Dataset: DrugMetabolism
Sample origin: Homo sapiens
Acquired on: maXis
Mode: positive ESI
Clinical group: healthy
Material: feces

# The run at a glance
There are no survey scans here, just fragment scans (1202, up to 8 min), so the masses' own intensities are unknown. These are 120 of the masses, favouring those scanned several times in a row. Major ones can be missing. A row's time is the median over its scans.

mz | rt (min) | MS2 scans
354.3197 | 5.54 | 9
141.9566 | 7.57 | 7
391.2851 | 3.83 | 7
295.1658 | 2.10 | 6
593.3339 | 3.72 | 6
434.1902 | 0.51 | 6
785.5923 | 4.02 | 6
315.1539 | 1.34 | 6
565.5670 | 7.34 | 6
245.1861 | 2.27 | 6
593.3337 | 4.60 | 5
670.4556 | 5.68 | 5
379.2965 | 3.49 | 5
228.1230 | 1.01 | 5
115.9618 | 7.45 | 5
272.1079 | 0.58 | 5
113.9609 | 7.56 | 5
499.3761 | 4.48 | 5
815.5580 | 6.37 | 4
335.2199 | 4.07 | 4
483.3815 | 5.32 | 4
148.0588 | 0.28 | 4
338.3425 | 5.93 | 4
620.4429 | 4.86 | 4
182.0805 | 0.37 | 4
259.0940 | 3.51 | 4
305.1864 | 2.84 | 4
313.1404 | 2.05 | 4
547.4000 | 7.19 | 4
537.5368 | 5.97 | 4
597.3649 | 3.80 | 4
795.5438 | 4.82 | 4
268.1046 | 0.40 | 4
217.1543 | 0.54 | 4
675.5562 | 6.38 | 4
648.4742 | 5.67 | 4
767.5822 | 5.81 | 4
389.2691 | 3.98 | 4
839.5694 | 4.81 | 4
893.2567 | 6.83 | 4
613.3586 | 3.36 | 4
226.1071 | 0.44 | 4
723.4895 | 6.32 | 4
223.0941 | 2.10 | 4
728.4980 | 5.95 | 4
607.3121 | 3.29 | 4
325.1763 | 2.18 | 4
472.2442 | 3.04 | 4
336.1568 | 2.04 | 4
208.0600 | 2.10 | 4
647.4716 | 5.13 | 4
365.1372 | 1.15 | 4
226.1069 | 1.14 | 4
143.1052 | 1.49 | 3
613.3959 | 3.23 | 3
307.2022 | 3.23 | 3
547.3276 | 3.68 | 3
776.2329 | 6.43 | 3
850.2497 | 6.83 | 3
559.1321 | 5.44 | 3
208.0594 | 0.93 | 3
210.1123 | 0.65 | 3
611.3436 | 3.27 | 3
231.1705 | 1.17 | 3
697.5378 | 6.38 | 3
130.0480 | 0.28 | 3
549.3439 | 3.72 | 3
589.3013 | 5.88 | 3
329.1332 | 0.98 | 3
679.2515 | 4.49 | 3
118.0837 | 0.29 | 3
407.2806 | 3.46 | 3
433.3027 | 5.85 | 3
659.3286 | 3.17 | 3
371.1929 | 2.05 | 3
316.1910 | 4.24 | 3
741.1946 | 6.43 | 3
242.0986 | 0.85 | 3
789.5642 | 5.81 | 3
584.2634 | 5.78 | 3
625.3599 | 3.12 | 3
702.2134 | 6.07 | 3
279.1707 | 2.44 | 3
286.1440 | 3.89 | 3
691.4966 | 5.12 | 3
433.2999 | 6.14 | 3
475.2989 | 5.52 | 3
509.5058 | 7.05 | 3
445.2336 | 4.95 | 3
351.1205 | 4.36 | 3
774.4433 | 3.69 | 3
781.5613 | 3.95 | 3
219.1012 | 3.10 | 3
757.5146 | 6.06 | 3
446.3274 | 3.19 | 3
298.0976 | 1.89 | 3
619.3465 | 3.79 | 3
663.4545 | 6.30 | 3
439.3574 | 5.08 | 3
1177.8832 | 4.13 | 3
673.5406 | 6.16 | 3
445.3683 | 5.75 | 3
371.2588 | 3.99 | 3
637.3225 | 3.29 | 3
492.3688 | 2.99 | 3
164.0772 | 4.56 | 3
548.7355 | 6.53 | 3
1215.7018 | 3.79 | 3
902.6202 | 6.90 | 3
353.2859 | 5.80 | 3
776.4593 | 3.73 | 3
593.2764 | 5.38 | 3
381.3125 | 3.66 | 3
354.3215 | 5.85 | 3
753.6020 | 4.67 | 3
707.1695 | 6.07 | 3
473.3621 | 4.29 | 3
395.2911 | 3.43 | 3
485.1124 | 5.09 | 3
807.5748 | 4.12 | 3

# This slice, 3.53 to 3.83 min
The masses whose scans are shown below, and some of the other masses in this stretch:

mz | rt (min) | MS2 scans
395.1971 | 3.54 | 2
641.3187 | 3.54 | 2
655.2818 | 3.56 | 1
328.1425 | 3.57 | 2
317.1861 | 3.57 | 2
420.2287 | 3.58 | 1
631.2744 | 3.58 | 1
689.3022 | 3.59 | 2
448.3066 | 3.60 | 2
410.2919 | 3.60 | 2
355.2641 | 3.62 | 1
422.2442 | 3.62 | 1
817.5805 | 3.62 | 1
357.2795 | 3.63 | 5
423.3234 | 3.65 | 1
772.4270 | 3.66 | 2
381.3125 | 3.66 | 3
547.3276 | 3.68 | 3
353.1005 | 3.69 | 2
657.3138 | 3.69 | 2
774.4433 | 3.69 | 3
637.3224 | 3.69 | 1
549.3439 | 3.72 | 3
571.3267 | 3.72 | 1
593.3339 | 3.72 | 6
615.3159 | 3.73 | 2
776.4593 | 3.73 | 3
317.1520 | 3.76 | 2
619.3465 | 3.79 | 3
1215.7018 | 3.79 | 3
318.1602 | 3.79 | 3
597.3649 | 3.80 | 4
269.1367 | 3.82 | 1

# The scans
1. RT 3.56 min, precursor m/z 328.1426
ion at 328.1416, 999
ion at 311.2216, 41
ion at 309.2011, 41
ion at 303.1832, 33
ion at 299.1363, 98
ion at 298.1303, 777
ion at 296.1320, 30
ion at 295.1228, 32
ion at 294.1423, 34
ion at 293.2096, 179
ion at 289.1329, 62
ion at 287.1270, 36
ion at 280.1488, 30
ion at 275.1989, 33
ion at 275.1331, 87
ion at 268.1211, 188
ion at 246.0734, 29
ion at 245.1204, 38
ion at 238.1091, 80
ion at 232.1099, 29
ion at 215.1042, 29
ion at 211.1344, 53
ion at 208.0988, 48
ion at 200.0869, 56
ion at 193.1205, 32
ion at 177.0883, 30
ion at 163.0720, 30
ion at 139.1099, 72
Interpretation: Ranked ion formulas (unconfirmed): C12H26NO7S+ 0.12. Precursor loses CH2O to 298.1303, C2H4O2 to 268.1211.

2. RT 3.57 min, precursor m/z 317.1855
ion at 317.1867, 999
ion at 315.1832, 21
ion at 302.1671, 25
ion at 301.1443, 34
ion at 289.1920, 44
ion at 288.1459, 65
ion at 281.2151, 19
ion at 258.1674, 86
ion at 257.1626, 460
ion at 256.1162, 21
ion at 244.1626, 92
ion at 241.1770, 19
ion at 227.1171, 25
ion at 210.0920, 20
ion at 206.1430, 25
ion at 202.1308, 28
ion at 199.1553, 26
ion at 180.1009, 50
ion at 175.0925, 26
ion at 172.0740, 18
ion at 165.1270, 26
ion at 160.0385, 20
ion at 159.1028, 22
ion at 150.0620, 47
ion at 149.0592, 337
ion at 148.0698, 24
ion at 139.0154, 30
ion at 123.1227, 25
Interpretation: Assigned ions: 257.1626 C16H21N2O+, 180.1009 C10H14NO2+, 149.0592 C9H9O2+. Ion C18H25N2O3+, likely [M+H]+ of C18H24N2O3; structure open. Estimated probability 0.75.

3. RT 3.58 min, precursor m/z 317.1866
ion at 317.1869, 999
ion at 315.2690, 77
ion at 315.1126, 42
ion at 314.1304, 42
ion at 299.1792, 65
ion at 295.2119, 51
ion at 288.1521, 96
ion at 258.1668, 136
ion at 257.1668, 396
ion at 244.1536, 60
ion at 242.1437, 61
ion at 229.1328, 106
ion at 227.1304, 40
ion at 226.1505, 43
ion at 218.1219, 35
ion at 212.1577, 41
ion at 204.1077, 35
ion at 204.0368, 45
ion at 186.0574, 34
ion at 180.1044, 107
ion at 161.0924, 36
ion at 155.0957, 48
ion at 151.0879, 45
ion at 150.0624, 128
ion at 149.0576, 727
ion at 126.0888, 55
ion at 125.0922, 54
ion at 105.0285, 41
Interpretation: Ion formula probably C18H25N2O3+. This scan alone may not settle the call.

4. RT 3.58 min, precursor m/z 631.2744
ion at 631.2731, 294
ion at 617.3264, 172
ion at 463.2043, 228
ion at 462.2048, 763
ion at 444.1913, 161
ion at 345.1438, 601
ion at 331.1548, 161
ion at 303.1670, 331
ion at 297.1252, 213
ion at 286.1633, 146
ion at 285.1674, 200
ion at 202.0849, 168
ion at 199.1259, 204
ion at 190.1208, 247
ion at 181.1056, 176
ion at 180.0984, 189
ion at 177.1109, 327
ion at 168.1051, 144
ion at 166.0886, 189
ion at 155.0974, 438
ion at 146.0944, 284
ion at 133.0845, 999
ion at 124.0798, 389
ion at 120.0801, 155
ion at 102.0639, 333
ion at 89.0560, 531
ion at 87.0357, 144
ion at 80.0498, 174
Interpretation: Fragments with one fitting formula: 120.0801 C8H10N+, 80.0498 C5H6N+.

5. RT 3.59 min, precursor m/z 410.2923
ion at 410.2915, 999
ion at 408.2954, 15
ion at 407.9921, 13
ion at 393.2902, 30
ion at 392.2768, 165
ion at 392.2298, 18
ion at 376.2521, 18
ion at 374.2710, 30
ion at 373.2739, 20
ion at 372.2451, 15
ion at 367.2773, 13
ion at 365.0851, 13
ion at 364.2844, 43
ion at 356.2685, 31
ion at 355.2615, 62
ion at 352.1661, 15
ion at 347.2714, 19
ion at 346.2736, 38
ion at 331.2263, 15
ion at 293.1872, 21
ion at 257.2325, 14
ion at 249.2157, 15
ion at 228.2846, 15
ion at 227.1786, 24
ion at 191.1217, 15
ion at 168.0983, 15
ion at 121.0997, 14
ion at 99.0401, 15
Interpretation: Precursor loses 2 H2O to 374.2710, CH2O2 to 364.2844, CH2O2 + H2O to 346.2736.

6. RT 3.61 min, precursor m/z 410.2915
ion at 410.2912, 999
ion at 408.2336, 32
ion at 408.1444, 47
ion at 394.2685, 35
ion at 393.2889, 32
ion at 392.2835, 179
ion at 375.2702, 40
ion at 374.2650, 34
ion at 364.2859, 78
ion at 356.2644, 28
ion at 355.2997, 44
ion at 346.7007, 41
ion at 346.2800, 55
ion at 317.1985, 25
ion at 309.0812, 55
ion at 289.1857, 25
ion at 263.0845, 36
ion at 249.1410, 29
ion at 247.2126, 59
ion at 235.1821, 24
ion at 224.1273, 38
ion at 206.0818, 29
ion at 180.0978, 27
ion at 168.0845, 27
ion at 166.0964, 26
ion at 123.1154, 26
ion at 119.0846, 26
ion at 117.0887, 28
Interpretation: Precursor loses CH2O2 to 364.2859. Fragments with one fitting formula: 119.0846 C9H11+.

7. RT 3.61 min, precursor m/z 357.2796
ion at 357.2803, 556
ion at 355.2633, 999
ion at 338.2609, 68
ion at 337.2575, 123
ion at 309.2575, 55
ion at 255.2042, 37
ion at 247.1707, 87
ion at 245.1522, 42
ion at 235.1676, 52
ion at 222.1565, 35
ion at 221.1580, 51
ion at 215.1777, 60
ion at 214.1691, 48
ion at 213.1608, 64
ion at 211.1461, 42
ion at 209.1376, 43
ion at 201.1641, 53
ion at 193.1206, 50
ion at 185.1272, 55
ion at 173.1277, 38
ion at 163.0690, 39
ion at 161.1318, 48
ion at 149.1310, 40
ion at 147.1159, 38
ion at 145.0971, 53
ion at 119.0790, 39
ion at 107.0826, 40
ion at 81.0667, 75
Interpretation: Ranked ion formulas (unconfirmed): C24H37O2+ 0.69. Under C24H37O2+: fragment formulas: 309.2575 C23H33+, 215.1777 C16H23+.

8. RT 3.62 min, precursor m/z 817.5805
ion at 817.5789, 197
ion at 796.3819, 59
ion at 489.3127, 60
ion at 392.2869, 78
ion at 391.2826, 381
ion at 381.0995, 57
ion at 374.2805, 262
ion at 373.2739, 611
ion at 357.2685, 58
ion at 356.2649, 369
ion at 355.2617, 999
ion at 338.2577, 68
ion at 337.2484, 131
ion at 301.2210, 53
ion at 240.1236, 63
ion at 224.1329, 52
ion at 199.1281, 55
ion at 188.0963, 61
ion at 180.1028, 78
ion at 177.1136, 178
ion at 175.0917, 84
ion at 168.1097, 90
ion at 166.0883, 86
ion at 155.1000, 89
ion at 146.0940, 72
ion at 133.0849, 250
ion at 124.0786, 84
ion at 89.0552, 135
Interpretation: Composition C48H81O10+; not identified further. Estimated probability 0.93.

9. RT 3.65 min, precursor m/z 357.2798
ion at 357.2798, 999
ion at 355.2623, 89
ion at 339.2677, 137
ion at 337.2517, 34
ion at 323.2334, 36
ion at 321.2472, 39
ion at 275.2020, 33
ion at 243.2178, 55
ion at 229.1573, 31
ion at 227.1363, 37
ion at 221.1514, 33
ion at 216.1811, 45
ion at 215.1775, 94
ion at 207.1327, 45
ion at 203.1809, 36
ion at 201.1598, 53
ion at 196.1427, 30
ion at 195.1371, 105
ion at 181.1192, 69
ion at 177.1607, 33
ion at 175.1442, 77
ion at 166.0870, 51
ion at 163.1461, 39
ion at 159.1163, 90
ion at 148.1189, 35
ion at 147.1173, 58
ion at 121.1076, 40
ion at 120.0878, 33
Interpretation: Fragments: 339.2677 C24H35O+, 215.1775 C16H23+, 195.1371 C12H19O2+, 159.1163 C12H15+. Ion formula probably C24H37O2+.

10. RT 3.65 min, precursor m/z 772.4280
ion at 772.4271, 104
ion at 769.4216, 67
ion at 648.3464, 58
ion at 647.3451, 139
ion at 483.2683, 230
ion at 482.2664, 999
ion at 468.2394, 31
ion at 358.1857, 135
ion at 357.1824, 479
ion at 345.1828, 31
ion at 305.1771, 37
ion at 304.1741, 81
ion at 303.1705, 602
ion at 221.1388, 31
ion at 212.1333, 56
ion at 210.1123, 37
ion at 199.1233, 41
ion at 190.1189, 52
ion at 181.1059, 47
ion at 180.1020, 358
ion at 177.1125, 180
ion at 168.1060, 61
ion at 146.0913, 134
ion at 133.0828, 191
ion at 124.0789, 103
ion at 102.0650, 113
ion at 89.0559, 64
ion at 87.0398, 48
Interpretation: Fragments with one fitting formula: 146.0913 C5H12N3O2+, 102.0650 C3H8N3O+.

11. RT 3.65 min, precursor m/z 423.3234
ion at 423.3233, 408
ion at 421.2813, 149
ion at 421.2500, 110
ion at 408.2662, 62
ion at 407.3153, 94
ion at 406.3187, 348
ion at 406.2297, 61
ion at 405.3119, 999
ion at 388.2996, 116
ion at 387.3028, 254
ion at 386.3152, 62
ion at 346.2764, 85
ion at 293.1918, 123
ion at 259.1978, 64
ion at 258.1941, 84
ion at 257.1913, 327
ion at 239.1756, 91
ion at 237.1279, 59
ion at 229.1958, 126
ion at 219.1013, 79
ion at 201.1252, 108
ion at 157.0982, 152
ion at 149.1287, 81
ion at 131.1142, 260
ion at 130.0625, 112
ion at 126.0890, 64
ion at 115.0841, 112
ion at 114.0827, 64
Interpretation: Precursor loses H2O to 405.3119, 2 H2O to 387.3028.

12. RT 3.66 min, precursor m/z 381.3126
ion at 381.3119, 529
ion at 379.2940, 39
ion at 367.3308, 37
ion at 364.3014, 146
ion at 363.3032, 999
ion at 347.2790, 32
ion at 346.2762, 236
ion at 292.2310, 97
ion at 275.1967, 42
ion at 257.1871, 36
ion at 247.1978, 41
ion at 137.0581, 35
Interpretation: Ranked ion formulas (unconfirmed): C27H41O+ 0.35.

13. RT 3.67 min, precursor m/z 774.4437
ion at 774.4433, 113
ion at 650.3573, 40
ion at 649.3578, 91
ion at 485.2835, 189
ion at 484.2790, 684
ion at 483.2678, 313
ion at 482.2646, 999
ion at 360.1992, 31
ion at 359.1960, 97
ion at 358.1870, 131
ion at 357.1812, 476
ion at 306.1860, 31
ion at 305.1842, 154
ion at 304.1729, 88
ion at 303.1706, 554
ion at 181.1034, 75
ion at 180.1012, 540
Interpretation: Peaks explained: 305.1842 C17H25N2O3+, 303.1706 C17H23N2O3+, 180.1012 C10H14NO2+. Ion formula probably C43H60N5O8+. Estimated probability 0.60.

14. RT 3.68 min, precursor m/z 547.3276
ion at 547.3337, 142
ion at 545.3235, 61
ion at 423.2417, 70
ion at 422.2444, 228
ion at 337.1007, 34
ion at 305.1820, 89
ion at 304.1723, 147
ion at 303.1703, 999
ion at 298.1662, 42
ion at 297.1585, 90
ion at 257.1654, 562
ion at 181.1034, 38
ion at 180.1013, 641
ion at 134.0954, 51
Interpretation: Assigned ions: 303.1703 C17H23N2O3+, 297.1585 C18H21N2O2+, 257.1654 C16H21N2O+, 180.1013 C10H14NO2+. Ion formula probably C32H43N4O4+. Estimated probability 0.58.

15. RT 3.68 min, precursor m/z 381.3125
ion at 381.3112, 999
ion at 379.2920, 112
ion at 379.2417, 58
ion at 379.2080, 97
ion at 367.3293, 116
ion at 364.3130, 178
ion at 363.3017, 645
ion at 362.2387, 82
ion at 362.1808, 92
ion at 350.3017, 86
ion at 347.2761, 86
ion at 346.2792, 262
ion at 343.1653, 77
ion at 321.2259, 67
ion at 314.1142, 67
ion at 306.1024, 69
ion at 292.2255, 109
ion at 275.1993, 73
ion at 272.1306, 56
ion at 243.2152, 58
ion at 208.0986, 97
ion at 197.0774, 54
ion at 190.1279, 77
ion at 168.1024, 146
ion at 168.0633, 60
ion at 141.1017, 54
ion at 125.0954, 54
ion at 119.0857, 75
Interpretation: Ion formula probably C22H41N2O3+. This scan alone may not settle the call.

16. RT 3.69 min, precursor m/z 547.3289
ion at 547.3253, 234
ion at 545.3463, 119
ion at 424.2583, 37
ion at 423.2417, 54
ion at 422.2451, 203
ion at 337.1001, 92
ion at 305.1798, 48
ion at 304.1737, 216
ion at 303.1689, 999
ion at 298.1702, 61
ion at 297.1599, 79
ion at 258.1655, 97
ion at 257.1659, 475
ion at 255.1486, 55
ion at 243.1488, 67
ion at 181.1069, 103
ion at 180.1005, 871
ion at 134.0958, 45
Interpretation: Peaks explained: 422.2451 C30H32NO+, 303.1689 C17H23N2O3+, 297.1599 C18H21N2O2+, 255.1486 C16H19N2O+, 243.1488 C15H19N2O+, 180.1005 C10H14NO2+. Ion formula probably C32H43N4O4+. Estimated probability 0.58.

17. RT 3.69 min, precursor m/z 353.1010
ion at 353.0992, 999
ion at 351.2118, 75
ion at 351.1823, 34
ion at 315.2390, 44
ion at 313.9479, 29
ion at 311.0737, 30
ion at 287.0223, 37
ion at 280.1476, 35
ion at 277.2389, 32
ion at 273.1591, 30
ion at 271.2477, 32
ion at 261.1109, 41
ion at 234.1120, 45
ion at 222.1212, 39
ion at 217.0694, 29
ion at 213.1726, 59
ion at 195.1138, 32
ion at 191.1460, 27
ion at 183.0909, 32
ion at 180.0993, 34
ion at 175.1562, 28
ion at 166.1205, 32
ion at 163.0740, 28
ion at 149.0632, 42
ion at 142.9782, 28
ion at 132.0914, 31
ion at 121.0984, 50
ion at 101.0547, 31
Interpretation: Ion formula probably C18H18NaO6+. Another ion of the same compound would help confirm this.

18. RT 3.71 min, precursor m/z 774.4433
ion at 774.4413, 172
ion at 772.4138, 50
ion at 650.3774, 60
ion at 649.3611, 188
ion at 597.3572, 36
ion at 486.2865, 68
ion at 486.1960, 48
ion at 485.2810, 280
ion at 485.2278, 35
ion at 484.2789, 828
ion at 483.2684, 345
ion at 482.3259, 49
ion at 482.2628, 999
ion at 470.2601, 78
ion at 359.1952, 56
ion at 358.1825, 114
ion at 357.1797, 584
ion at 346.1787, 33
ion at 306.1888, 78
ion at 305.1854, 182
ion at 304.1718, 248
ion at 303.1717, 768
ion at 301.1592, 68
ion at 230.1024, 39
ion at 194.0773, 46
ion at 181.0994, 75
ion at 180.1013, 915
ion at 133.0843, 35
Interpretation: Peaks explained: 484.2789 C27H38N3O5+, 482.2628 C27H36N3O5+, 357.1797 C20H25N2O4+, 305.1854 C17H25N2O3+, 181.0994 C14H13+, 180.1013 C10H14NO2+. Ion formula probably C43H60N5O8+. Estimated probability 0.60.

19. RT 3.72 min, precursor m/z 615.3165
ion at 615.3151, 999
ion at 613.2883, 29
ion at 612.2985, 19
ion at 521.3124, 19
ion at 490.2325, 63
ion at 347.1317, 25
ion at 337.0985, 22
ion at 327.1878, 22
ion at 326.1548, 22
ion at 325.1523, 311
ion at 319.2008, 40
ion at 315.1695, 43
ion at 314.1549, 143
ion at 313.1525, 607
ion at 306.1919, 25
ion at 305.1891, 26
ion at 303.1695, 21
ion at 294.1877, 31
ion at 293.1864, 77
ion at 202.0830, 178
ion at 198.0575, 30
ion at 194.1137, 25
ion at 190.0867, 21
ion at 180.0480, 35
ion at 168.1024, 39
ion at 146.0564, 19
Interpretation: Peaks explained: 305.1891 C22H25O+, 202.0830 C10H13NNaO2+, 168.1024 C9H14NO2+. [M+Na]+ of C33H44N4O6; best candidate, uncertain: Urobilinogen, CCC1=C(C)C(Cc2[nH]c(Cc3[nH]c(CC4NC(=O)C(C)=C4CC)c(C)c3CCC(=O)O)c(CCC(=O)O)c2C)NC1=O. Estimated probability 0.53. Class: Tetrapyrroles and derivatives.
Ranked candidates for C33H44N4O6 [M+Na]+:
- 53% Urobilinogen, CCC1=C(C)C(Cc2[nH]c(Cc3[nH]c(CC4NC(=O)C(C)=C4CC)c(C)c3CCC(=O)O)c(CCC(=O)O)c2C)NC1=O
- 16% CCC1=C(C)C(Cc2[nH]c(Cc3[nH]c(CC4NC(=O)C(CC)=C4C)c(C)c3CCC(=O)O)c(CCC(=O)O)c2C)NC1=O
- 31% something else

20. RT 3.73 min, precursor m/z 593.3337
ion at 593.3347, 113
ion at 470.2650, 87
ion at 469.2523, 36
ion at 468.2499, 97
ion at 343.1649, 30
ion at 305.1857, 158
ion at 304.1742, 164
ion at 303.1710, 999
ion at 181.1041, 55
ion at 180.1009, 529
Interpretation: Appears at about the same time as scan 19, and together they fit one molecule, C33H44N4O6, as [M+Na]+ there and [M+H]+ here. Assigned product ions: 305.1857 C17H25N2O3+, 180.1009 C10H14NO2+. [M+H]+ of C33H44N4O6; best candidate, uncertain: Urobilinogen, CCC1=C(C)C(Cc2[nH]c(Cc3[nH]c(CC4NC(=O)C(C)=C4CC)c(C)c3CCC(=O)O)c(CCC(=O)O)c2C)NC1=O. Estimated probability 0.64. Class: Tetrapyrroles and derivatives.
Ranked candidates for C33H44N4O6 [M+H]+:
- 64% Urobilinogen, CCC1=C(C)C(Cc2[nH]c(Cc3[nH]c(CC4NC(=O)C(C)=C4CC)c(C)c3CCC(=O)O)c(CCC(=O)O)c2C)NC1=O
- 6% CCC1=C(C)C(Cc2[nH]c(Cc3[nH]c(CC4NC(=O)C(CC)=C4C)c(C)c3CCC(=O)O)c(CCC(=O)O)c2C)NC1=O
- 30% something else

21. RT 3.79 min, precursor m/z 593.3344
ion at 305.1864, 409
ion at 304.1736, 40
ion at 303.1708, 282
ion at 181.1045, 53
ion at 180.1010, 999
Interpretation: Appears at about the same time as scan 19, and together they fit one molecule, C33H44N4O6, as [M+Na]+ there and [M+H]+ here. [M+H]+ of C33H44N4O6; best candidate, uncertain: Urobilinogen, CCC1=C(C)C(Cc2[nH]c(Cc3[nH]c(CC4NC(=O)C(C)=C4CC)c(C)c3CCC(=O)O)c(CCC(=O)O)c2C)NC1=O. Estimated probability 0.62. Class: Tetrapyrroles and derivatives.
Ranked candidates for C33H44N4O6 [M+H]+:
- 62% Urobilinogen, CCC1=C(C)C(Cc2[nH]c(Cc3[nH]c(CC4NC(=O)C(C)=C4CC)c(C)c3CCC(=O)O)c(CCC(=O)O)c2C)NC1=O
- 6% CCC1=C(C)C(Cc2[nH]c(Cc3[nH]c(CC4NC(=O)C(CC)=C4C)c(C)c3CCC(=O)O)c(CCC(=O)O)c2C)NC1=O
- 32% something else

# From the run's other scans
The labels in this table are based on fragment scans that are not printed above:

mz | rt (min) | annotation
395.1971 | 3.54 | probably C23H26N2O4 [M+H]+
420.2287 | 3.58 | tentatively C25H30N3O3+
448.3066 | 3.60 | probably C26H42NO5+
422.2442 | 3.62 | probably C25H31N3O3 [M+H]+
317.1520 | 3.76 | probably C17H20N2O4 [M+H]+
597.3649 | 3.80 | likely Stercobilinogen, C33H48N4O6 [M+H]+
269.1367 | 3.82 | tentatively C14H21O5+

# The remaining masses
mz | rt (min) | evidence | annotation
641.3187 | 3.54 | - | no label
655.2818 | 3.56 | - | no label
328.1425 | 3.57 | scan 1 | no label
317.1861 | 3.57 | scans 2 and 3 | probably C18H24N2O3 [M+H]+
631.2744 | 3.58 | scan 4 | no label
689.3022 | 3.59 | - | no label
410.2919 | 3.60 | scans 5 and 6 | no label
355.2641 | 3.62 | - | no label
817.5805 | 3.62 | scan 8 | C48H81O10+
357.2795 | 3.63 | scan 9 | tentatively C24H37O2+
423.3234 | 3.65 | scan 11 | no label
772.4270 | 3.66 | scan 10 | no label
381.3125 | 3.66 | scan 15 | tentatively C22H41N2O3+
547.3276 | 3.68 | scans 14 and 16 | tentatively C32H43N4O4+
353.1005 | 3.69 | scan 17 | tentatively C18H18NaO6+
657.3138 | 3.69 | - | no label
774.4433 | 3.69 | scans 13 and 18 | tentatively C43H60N5O8+
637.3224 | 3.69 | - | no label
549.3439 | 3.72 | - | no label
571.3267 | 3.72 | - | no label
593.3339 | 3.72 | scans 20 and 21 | tentatively Urobilinogen, C33H44N4O6 [M+H]+
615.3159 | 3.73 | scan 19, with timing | probably [M+Na]+ of the molecule that gives 593.3339 (tentatively Urobilinogen)
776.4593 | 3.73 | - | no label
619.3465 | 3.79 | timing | probably [M+Na]+ of the molecule that gives 597.3649 (likely Stercobilinogen)
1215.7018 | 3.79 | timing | probably [2M+Na]+ of the molecule that gives 597.3649 (likely Stercobilinogen)
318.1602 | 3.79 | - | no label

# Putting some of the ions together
- At 3.72 min, 2 masses probably come from one molecule, tentatively Urobilinogen (C33H44N4O6): 593.3339 [M+H]+ and 615.3159 [M+Na]+.
- At 3.80 min, 3 masses probably come from one molecule, likely Stercobilinogen (C33H48N4O6): 597.3649 [M+H]+, 619.3465 [M+Na]+ and 1215.7018 [2M+Na]+.